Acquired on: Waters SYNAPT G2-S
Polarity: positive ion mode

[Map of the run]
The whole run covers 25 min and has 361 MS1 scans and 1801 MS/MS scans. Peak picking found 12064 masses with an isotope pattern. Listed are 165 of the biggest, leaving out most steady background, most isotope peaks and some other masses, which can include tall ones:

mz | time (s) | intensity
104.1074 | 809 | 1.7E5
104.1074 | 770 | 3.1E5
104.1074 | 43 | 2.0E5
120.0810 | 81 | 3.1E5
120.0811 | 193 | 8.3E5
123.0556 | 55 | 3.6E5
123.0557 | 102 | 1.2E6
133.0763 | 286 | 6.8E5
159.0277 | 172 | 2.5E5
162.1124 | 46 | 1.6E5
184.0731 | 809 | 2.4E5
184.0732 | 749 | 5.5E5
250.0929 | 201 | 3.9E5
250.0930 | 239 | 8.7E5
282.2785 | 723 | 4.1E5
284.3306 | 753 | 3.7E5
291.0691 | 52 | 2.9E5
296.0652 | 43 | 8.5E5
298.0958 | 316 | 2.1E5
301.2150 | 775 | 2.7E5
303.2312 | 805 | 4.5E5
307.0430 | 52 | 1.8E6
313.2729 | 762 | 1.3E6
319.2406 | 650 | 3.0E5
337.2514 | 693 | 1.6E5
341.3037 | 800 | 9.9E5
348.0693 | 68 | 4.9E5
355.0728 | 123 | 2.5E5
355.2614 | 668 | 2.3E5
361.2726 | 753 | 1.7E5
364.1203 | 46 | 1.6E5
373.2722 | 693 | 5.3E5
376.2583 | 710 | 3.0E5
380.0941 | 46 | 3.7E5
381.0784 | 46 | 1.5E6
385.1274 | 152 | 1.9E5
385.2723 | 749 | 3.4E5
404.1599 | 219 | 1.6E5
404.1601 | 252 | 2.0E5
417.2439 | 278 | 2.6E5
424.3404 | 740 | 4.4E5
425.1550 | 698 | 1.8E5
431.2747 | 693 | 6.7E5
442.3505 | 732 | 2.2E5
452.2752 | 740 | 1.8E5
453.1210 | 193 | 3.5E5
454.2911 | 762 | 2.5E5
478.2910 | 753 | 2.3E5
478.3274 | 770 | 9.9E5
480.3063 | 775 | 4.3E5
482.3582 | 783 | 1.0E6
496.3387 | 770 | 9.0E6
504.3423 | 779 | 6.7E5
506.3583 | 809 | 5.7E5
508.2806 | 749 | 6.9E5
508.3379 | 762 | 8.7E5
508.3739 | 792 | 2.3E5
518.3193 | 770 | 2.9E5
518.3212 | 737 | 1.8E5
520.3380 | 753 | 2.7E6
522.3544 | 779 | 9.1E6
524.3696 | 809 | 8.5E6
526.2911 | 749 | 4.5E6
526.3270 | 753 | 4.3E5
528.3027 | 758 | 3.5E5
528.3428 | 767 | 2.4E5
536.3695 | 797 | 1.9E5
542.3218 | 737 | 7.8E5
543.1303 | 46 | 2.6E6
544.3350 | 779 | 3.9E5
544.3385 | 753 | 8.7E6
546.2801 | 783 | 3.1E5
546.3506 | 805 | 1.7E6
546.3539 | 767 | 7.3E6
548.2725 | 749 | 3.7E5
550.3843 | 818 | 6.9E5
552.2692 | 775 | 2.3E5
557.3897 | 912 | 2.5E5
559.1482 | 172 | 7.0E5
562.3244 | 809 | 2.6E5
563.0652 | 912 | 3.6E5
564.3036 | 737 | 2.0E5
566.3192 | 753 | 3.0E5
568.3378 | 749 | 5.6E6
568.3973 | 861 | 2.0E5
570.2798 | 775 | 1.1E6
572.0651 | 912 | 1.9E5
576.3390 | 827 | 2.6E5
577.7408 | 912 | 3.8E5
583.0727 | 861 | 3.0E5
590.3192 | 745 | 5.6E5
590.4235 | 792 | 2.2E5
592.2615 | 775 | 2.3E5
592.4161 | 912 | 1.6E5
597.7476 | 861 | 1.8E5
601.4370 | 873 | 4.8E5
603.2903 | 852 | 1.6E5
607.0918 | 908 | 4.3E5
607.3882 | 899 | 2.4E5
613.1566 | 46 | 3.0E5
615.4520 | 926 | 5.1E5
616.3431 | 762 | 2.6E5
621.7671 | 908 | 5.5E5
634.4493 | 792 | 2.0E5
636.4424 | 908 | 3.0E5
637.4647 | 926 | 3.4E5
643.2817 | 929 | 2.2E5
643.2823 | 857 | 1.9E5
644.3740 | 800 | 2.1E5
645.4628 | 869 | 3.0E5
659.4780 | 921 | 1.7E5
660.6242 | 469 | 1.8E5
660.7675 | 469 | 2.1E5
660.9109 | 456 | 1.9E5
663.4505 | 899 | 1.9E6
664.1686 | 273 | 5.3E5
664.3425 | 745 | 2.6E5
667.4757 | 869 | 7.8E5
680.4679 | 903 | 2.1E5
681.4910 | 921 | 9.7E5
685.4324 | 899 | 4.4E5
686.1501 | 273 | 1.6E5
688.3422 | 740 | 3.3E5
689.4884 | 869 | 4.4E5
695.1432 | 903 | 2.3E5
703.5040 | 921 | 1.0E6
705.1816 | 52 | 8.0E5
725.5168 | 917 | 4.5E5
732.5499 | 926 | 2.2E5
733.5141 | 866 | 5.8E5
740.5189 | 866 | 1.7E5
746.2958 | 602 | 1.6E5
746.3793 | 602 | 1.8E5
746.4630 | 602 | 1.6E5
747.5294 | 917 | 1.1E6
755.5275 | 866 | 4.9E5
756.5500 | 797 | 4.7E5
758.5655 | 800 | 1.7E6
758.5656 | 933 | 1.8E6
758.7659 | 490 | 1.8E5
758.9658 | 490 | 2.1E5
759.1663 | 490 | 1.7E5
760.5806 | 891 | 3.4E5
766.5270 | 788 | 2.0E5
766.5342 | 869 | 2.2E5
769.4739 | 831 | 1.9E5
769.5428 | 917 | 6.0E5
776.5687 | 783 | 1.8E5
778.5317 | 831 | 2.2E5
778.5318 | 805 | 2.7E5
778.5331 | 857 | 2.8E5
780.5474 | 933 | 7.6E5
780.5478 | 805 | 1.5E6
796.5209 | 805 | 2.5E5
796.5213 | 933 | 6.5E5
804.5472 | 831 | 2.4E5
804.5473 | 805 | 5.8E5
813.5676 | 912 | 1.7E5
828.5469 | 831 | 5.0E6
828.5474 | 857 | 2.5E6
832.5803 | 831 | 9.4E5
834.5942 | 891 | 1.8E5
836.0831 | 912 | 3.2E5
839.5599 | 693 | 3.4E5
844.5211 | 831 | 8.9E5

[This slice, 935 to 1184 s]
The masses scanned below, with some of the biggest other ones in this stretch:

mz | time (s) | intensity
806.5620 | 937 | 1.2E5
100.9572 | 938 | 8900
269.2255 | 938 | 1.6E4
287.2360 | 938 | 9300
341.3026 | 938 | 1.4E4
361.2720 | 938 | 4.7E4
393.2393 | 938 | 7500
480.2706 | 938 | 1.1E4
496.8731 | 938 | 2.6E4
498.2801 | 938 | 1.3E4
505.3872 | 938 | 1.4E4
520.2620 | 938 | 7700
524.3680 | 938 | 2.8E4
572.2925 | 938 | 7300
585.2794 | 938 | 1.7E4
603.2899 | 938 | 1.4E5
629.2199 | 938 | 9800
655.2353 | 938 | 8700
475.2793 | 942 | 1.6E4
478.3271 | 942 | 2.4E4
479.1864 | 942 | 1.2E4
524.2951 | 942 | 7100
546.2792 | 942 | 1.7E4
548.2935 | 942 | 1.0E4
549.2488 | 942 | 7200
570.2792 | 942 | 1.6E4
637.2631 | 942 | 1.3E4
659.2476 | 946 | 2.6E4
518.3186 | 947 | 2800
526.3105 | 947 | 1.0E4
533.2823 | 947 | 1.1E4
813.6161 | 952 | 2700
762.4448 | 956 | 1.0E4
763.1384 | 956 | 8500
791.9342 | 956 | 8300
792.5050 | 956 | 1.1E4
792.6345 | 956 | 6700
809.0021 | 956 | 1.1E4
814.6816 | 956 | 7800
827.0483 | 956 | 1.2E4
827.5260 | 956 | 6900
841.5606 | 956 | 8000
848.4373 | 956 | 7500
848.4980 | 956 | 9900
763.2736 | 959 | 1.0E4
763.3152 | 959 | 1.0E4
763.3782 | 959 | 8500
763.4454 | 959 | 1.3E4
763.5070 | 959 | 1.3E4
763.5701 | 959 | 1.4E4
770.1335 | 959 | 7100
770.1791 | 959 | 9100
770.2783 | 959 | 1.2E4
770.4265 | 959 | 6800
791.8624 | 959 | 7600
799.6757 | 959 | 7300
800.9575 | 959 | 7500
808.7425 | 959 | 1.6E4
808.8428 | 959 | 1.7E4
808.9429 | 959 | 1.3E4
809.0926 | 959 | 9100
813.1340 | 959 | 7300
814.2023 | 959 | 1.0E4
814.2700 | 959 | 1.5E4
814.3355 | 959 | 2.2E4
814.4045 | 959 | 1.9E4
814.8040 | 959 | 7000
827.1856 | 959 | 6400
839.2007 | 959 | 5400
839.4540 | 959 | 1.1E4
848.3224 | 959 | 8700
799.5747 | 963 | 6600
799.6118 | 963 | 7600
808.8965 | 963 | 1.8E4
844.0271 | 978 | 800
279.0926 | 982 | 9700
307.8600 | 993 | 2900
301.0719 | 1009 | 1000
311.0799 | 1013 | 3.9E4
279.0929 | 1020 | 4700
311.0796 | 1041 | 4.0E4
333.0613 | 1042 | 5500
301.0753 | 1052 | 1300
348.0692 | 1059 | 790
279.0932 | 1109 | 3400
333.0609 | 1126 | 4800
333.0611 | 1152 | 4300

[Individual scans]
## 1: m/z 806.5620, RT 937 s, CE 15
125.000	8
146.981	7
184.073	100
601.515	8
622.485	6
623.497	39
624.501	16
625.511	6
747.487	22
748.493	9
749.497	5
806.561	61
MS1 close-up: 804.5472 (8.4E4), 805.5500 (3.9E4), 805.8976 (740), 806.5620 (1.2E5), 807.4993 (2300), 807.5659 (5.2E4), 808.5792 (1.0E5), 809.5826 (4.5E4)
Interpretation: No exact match. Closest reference: PC 36:1 ([M+Na]+ 810.5983), shifted by -4.0313 (-H4). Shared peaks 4, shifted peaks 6. So [M+Na]+ of C44H82NO8P. Probably four fewer hydrogens (two more double bonds or rings); the site is not known. The formula is firmer than the structure.
Peak formulas, by exact mass: 806.561 C44H82NNaO8P+ precursor; 146.981 C2H5NaO4P+

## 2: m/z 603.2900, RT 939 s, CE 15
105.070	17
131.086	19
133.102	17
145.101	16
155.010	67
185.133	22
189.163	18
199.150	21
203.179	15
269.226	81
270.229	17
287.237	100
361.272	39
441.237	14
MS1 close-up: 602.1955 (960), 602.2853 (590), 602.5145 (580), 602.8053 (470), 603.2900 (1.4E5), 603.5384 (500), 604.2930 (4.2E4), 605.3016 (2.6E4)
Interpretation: Ion formula probably C29H48O11P+. Confidence 0.73.
Peak formulas, by exact mass: 361.272 C23H37O3+; 287.237 C20H31O+; 269.226 C20H29+; 203.179 C15H23+; 189.163 C14H21+; 185.133 C14H17+; 155.010 C3H8O5P+; 145.101 C11H13+; 133.102 C10H13+; 131.086 C10H11+; 105.070 C8H9+

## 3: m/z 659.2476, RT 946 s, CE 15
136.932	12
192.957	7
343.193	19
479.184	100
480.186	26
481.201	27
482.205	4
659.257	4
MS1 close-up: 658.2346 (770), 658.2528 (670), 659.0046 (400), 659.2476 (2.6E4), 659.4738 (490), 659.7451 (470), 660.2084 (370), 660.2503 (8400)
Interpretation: Candidate ion formulas, none certain: C32H46NaO9P2+ 0.26.

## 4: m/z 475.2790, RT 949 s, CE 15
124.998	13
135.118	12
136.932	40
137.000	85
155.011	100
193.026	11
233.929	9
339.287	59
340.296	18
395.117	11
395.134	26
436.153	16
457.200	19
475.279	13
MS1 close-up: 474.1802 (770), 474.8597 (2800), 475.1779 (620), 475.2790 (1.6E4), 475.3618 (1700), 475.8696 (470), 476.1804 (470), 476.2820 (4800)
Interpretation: Small ions: 135.118 C10H15+.

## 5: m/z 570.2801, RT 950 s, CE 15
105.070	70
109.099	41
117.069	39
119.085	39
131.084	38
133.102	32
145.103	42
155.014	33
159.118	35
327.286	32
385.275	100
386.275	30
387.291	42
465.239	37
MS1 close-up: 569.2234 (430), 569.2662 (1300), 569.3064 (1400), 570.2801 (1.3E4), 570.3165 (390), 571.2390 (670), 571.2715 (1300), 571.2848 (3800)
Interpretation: Probably LPS 22:6, C28H44NO9P, as [M+H]+. Confidence 0.76.
Peak formulas, by exact mass: 465.239 C25H38O6P+; 387.291 C25H39O3+; 385.275 C25H37O3+; 133.102 C10H13+; 119.085 C9H11+; 105.070 C8H9+

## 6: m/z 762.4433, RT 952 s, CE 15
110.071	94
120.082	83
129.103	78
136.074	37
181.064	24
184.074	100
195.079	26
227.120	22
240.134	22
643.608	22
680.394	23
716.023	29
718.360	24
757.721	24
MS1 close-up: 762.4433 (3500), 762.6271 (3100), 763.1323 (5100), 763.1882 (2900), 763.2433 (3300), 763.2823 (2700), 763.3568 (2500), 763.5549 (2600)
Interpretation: Small ions: 129.103 C6H13N2O+, 120.082 C8H10N+, 110.071 C5H8N3+. Possible markers: 120.082 (phenylalanine immonium), 110.071 (histidine immonium). The spectrum may be mixed.

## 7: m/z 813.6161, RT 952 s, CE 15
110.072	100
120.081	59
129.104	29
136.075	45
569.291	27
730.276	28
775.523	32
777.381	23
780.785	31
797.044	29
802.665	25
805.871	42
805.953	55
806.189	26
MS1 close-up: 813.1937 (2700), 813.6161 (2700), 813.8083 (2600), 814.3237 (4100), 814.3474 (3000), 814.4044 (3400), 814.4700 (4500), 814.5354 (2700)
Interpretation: Small ions: 120.081 C8H10N+. Possible markers: 120.081 (phenylalanine immonium). The spectrum may be mixed.

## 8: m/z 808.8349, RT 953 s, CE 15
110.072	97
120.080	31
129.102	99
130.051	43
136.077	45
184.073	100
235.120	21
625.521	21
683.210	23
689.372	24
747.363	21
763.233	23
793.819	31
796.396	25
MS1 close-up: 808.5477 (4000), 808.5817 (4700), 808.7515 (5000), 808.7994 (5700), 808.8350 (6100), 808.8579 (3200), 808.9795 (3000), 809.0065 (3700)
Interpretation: Small ions: 136.077 C8H10NO+, 120.080 C8H10N+. Possible markers: 136.077 (tyrosine immonium), 120.080 (phenylalanine immonium). The spectrum may be mixed.

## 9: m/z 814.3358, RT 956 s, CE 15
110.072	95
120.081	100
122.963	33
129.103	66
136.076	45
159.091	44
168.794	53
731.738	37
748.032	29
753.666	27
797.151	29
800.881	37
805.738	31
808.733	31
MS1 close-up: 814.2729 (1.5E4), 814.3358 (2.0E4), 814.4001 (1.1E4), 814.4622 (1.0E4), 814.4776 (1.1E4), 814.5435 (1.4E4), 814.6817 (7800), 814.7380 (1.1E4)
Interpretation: Ion formula probably C41H48N7O11+. Some main peaks are unassigned, so the spectrum may be mixed. The spectrum may be mixed.

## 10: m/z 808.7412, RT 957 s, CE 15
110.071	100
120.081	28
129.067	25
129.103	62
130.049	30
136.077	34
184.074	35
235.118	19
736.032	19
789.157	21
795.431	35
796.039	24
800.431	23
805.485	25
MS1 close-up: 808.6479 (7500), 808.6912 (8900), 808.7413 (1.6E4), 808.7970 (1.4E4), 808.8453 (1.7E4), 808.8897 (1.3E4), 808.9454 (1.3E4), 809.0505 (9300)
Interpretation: Small ions: 130.049 C5H8NO3+, 129.103 C6H13N2O+, 120.081 C8H10N+. Possible markers: 120.081 (phenylalanine immonium). The spectrum may be mixed.

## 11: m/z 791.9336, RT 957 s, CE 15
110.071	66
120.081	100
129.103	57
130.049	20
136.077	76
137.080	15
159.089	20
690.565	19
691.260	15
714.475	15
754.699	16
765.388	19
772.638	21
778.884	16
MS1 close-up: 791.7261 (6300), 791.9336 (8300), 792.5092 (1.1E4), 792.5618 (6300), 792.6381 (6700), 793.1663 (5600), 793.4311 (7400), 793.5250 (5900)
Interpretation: Small ions: 136.077 C8H10NO+, 129.103 C6H13N2O+, 120.081 C8H10N+. Possible markers: 136.077 (tyrosine immonium), 120.081 (phenylalanine immonium). The spectrum may be mixed.

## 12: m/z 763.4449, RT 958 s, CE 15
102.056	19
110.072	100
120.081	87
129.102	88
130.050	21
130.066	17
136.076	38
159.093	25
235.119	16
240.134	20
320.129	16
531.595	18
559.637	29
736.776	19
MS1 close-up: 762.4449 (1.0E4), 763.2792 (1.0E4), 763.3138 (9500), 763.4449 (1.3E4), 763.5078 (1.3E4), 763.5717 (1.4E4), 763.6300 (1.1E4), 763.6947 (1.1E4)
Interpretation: Small ions: 136.076 C8H10NO+, 130.066 C9H8N+, 130.050 C5H8NO3+, 120.081 C8H10N+, 102.056 C4H8NO2+. Possible markers: 136.076 (tyrosine immonium), 130.066 (indole methylene), 120.081 (phenylalanine immonium). The spectrum may be mixed.

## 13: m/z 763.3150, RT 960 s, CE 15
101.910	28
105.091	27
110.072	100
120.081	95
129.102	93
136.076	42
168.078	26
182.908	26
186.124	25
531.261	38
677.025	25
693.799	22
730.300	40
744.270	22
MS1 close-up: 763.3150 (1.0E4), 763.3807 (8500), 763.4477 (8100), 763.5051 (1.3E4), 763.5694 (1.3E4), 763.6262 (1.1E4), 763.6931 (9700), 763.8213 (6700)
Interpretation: Small ions: 120.081 C8H10N+, 105.091 C5H13O2+. Possible markers: 120.081 (phenylalanine immonium). The spectrum may be mixed.

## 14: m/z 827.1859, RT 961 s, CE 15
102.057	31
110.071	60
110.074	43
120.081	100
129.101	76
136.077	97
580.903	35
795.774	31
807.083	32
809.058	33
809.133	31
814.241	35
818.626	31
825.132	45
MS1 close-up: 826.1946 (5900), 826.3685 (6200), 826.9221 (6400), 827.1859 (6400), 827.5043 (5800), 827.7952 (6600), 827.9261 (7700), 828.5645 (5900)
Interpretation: Small ions: 120.081 C8H10N+, 110.071 C5H8N3+. Possible markers: 120.081 (phenylalanine immonium), 110.071 (histidine immonium). The spectrum may be mixed.

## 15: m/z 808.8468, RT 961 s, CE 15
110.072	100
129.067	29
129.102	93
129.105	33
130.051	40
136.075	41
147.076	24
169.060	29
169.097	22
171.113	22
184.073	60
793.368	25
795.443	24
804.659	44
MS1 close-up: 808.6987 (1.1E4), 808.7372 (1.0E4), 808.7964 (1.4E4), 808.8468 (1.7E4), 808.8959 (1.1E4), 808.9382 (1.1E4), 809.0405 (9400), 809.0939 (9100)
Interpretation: Small ions: 169.060 C7H9N2O3+, 147.076 C5H11N2O3+, 130.051 C5H8NO3+. The spectrum may be mixed.

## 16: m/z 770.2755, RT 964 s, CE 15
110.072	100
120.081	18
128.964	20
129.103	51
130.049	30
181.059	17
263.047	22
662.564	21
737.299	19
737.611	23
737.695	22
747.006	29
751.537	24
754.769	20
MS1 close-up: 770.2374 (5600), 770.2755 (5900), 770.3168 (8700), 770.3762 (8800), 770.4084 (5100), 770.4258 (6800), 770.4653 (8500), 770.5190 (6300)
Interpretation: Small ions: 130.049 C5H8NO3+, 129.103 C6H13N2O+, 120.081 C8H10N+. Possible markers: 120.081 (phenylalanine immonium). The spectrum may be mixed.

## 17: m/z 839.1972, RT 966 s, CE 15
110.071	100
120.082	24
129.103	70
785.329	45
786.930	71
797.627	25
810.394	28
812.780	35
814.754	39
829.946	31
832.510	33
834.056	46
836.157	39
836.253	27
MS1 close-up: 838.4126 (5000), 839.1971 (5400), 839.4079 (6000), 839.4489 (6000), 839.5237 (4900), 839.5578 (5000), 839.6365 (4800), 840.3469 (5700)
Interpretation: Small ions: 110.071 C5H8N3+. Possible markers: 110.071 (histidine immonium). The spectrum may be mixed.

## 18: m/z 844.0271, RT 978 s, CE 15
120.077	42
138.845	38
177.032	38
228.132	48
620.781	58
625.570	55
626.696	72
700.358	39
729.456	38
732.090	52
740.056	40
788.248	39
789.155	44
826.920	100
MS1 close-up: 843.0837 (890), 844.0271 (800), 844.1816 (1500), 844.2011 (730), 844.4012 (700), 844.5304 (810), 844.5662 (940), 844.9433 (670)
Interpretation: Not annotated. The spectrum may be mixed.

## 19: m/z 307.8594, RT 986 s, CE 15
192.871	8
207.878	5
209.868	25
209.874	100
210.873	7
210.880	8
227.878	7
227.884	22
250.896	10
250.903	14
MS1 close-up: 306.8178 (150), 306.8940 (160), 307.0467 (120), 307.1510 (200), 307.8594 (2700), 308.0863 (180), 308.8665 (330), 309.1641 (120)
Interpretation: Likely inorganic or metal-containing ion. This scan alone may not settle the call. Confidence 0.78.

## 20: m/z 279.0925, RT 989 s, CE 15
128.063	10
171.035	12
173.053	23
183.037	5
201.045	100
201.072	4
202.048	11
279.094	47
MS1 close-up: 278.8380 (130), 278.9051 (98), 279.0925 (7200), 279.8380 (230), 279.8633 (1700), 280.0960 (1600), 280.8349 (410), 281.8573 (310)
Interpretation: Likely Triphenylphosphine oxide, O=P(c1ccccc1)(c1ccccc1)c1ccccc1 (C18H15OP, [M+H]+). Confidence 0.78. Likely class: Benzene and substituted derivatives. This scan alone may not settle the call.
Peak formulas, by exact mass: 279.094 C18H16OP+ precursor; 201.045 C12H10OP+ (C6H6 lost)
Ranked candidates for C18H15OP [M+H]+: Triphenylphosphine oxide, O=P(c1ccccc1)(c1ccccc1)c1ccccc1 0.78; not listed 0.22

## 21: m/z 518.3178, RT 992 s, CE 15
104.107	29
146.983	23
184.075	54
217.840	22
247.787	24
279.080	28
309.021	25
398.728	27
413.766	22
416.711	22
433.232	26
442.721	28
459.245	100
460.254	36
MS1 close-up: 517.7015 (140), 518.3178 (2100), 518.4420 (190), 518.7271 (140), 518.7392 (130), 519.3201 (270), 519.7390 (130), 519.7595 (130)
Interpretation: Ion formula probably C24H50NNaO7P+. Another ion of the same compound would help confirm this. Some main peaks are unassigned, so the spectrum may be mixed. The spectrum may be mixed.

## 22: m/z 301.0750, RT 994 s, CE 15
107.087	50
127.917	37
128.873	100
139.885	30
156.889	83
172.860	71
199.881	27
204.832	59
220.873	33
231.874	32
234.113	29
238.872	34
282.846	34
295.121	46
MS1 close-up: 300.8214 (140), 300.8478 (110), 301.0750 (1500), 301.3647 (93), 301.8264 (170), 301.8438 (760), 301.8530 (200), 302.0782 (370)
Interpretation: Composition C18H15NaOP+; not identified further. Another ion of the same compound would help confirm this. Some main peaks are unassigned, so the spectrum may be mixed.

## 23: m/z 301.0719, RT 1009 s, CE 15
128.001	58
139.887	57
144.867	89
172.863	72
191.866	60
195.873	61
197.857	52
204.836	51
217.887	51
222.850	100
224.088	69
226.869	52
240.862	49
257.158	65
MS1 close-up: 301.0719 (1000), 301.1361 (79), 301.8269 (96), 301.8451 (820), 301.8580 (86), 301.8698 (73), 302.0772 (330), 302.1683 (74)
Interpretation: Ion formula probably C18H15NaOP+. Another ion of the same compound would help confirm this. Some main peaks are unassigned, so the spectrum may be mixed.

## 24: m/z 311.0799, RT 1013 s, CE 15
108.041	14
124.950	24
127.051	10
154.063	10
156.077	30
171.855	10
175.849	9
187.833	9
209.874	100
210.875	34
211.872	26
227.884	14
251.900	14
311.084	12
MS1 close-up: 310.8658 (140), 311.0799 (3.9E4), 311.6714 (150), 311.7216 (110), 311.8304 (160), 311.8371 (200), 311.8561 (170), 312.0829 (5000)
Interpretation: Ion formula probably C12H15N4O4S+. Some main peaks are unassigned, so the spectrum may be mixed.

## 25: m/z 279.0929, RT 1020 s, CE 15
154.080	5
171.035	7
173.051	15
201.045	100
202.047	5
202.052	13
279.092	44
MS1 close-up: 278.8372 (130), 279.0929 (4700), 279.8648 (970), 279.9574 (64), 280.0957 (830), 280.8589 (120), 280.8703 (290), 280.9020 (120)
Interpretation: Composition C18H16OP+; not identified further. This scan alone may not settle the call.

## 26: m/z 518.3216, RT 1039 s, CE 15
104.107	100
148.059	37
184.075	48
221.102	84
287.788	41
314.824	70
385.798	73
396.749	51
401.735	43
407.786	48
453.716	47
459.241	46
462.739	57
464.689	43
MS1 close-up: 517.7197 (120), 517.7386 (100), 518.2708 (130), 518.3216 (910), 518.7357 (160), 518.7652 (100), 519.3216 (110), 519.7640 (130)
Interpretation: Tentatively the lipid LPC 18:3 (C26H48NO7P, [M+H]+). Some main peaks are unassigned, so the spectrum may be mixed. The spectrum may be mixed.

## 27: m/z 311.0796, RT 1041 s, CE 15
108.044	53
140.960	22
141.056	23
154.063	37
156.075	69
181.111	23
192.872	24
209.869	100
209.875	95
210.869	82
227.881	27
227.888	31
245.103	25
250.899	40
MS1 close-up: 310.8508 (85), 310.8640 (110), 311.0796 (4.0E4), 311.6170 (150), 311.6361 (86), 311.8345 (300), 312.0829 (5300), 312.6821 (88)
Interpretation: Ion formula probably C12H15N4O4S+. Some main peaks are unassigned, so the spectrum may be mixed.

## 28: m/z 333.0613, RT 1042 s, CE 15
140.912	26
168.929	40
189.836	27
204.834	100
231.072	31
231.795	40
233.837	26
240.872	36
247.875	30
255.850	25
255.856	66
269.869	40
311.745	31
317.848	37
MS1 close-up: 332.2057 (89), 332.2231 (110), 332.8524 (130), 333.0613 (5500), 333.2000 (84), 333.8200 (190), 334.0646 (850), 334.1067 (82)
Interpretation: Ion formula probably C12H14N4NaO4S+. Another ion of the same compound would help confirm this. Some main peaks are unassigned, so the spectrum may be mixed.

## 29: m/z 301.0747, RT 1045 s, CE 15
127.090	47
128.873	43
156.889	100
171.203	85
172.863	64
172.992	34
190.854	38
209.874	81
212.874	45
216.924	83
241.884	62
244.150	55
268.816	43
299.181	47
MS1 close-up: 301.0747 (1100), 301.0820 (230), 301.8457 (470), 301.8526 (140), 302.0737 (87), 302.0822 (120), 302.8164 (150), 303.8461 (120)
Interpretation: Composition C18H15NaOP+; not identified further. Another ion of the same compound would help confirm this. Some main peaks are unassigned, so the spectrum may be mixed.

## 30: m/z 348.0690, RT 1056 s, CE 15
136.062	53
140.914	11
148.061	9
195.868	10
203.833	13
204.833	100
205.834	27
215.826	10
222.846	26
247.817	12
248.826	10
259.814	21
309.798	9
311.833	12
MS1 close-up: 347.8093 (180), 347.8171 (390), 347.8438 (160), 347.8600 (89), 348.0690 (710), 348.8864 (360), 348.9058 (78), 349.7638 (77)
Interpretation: Ion formula probably C10H15N5O7P+. This spectrum alone may not be enough to confirm it. Some main peaks are unassigned, so the spectrum may be mixed. The spectrum may be mixed.

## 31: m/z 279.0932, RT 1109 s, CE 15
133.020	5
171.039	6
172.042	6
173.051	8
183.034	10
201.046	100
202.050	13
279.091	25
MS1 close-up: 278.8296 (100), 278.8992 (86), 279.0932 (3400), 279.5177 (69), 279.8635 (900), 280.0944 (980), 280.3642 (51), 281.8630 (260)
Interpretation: [M+H]+ of C18H15OP; best candidate, uncertain: Triphenylphosphine oxide, O=P(c1ccccc1)(c1ccccc1)c1ccccc1. Confidence 0.54. Likely class: Benzene and substituted derivatives. This scan alone may not settle the call.
Peak formulas, by exact mass: 279.091 C18H16OP+ precursor; 201.046 C12H10OP+ (C6H6 lost)
Ranked candidates for C18H15OP [M+H]+: Triphenylphosphine oxide, O=P(c1ccccc1)(c1ccccc1)c1ccccc1 0.54; not listed 0.46

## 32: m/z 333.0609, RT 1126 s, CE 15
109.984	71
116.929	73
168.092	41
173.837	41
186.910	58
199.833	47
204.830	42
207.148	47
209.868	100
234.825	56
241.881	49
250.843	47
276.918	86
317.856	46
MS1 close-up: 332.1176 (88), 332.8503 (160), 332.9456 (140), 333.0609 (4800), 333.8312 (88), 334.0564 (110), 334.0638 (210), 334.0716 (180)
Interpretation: Ion formula probably C12H14N4NaO4S+. Another ion of the same compound would help confirm this. Some main peaks are unassigned, so the spectrum may be mixed.

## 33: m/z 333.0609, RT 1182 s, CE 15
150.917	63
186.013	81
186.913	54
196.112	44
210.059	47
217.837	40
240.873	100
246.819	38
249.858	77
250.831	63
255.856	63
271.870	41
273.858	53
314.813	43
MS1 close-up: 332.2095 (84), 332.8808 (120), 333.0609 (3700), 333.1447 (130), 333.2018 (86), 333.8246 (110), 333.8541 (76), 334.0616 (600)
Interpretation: Ion formula probably C12H14N4NaO4S+. Another ion of the same compound would help confirm this. Some main peaks are unassigned, so the spectrum may be mixed.

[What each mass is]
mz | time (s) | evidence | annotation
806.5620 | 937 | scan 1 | probably C44H82NO8P [M+Na]+
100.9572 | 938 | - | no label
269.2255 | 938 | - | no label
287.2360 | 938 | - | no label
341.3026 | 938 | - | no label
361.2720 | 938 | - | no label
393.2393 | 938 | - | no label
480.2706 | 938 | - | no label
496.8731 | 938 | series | likely a PEG-type polymer or detergent, one of a series with steps of C2H4O
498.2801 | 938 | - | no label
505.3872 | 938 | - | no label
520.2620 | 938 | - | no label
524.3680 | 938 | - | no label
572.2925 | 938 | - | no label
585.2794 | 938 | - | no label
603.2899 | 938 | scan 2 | tentatively C29H48O11P+
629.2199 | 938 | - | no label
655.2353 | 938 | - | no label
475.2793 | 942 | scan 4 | no label
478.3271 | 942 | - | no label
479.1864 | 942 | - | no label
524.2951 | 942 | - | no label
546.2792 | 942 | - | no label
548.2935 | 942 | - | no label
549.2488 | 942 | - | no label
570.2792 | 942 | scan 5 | likely LPS 22:6, C28H44NO9P [M+H]+
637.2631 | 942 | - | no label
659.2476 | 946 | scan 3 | no label
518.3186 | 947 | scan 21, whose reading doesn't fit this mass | no label
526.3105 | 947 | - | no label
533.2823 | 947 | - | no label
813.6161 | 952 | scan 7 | no label
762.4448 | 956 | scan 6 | no label
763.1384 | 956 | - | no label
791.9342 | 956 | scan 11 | no label
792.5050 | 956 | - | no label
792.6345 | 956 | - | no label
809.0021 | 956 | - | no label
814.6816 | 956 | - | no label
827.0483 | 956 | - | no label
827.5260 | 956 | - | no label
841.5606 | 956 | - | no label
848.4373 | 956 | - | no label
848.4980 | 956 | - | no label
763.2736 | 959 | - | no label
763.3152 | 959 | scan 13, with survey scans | probably an isotope peak of 762.9835
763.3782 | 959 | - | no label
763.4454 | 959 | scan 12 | no label
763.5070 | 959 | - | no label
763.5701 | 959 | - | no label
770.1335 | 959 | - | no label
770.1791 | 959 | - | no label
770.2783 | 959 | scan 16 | no label
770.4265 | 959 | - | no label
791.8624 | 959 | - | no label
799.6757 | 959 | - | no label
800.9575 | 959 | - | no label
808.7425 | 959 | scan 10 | no label
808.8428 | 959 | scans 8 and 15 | no label
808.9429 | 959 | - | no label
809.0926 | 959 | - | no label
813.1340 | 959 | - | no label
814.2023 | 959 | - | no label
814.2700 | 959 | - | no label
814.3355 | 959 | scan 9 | tentatively C41H48N7O11+ (the spectrum may be mixed)
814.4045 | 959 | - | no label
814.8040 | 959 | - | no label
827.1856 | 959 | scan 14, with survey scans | probably an isotope peak of 826.6723
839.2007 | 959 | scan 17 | no label
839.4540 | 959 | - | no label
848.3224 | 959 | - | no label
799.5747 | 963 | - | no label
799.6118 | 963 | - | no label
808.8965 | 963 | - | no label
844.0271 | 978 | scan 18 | no label
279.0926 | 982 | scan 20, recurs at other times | likely Triphenylphosphine oxide, C18H15OP [M+H]+, usually a lab contaminant (perhaps background, or a peak's tail)
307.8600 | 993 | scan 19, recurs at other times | probably an inorganic or metal-containing ion (perhaps background, or a peak's tail)
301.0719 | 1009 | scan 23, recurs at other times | tentatively C18H15NaOP+ (the spectrum may be mixed) (perhaps background, or a peak's tail)
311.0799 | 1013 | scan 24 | tentatively C12H15N4O4S+ (the spectrum may be mixed)
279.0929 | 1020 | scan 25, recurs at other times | probably C18H16OP+ (perhaps background, or a peak's tail)
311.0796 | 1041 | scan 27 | tentatively C12H15N4O4S+ (the spectrum may be mixed)
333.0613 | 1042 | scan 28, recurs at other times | tentatively C12H14N4NaO4S+ (the spectrum may be mixed) (perhaps background, or a peak's tail)
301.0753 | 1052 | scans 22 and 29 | probably C18H15NaOP+ (the spectrum may be mixed)
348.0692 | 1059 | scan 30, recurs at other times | tentatively C10H15N5O7P+ (the spectrum may be mixed) (perhaps background, or a peak's tail)
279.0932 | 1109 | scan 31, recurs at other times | tentatively Triphenylphosphine oxide, C18H15OP [M+H]+, usually a lab contaminant (perhaps background, or a peak's tail)
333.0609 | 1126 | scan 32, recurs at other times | tentatively C12H14N4NaO4S+ (the spectrum may be mixed) (perhaps background, or a peak's tail)
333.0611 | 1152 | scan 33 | tentatively C12H14N4NaO4S+ (the spectrum may be mixed)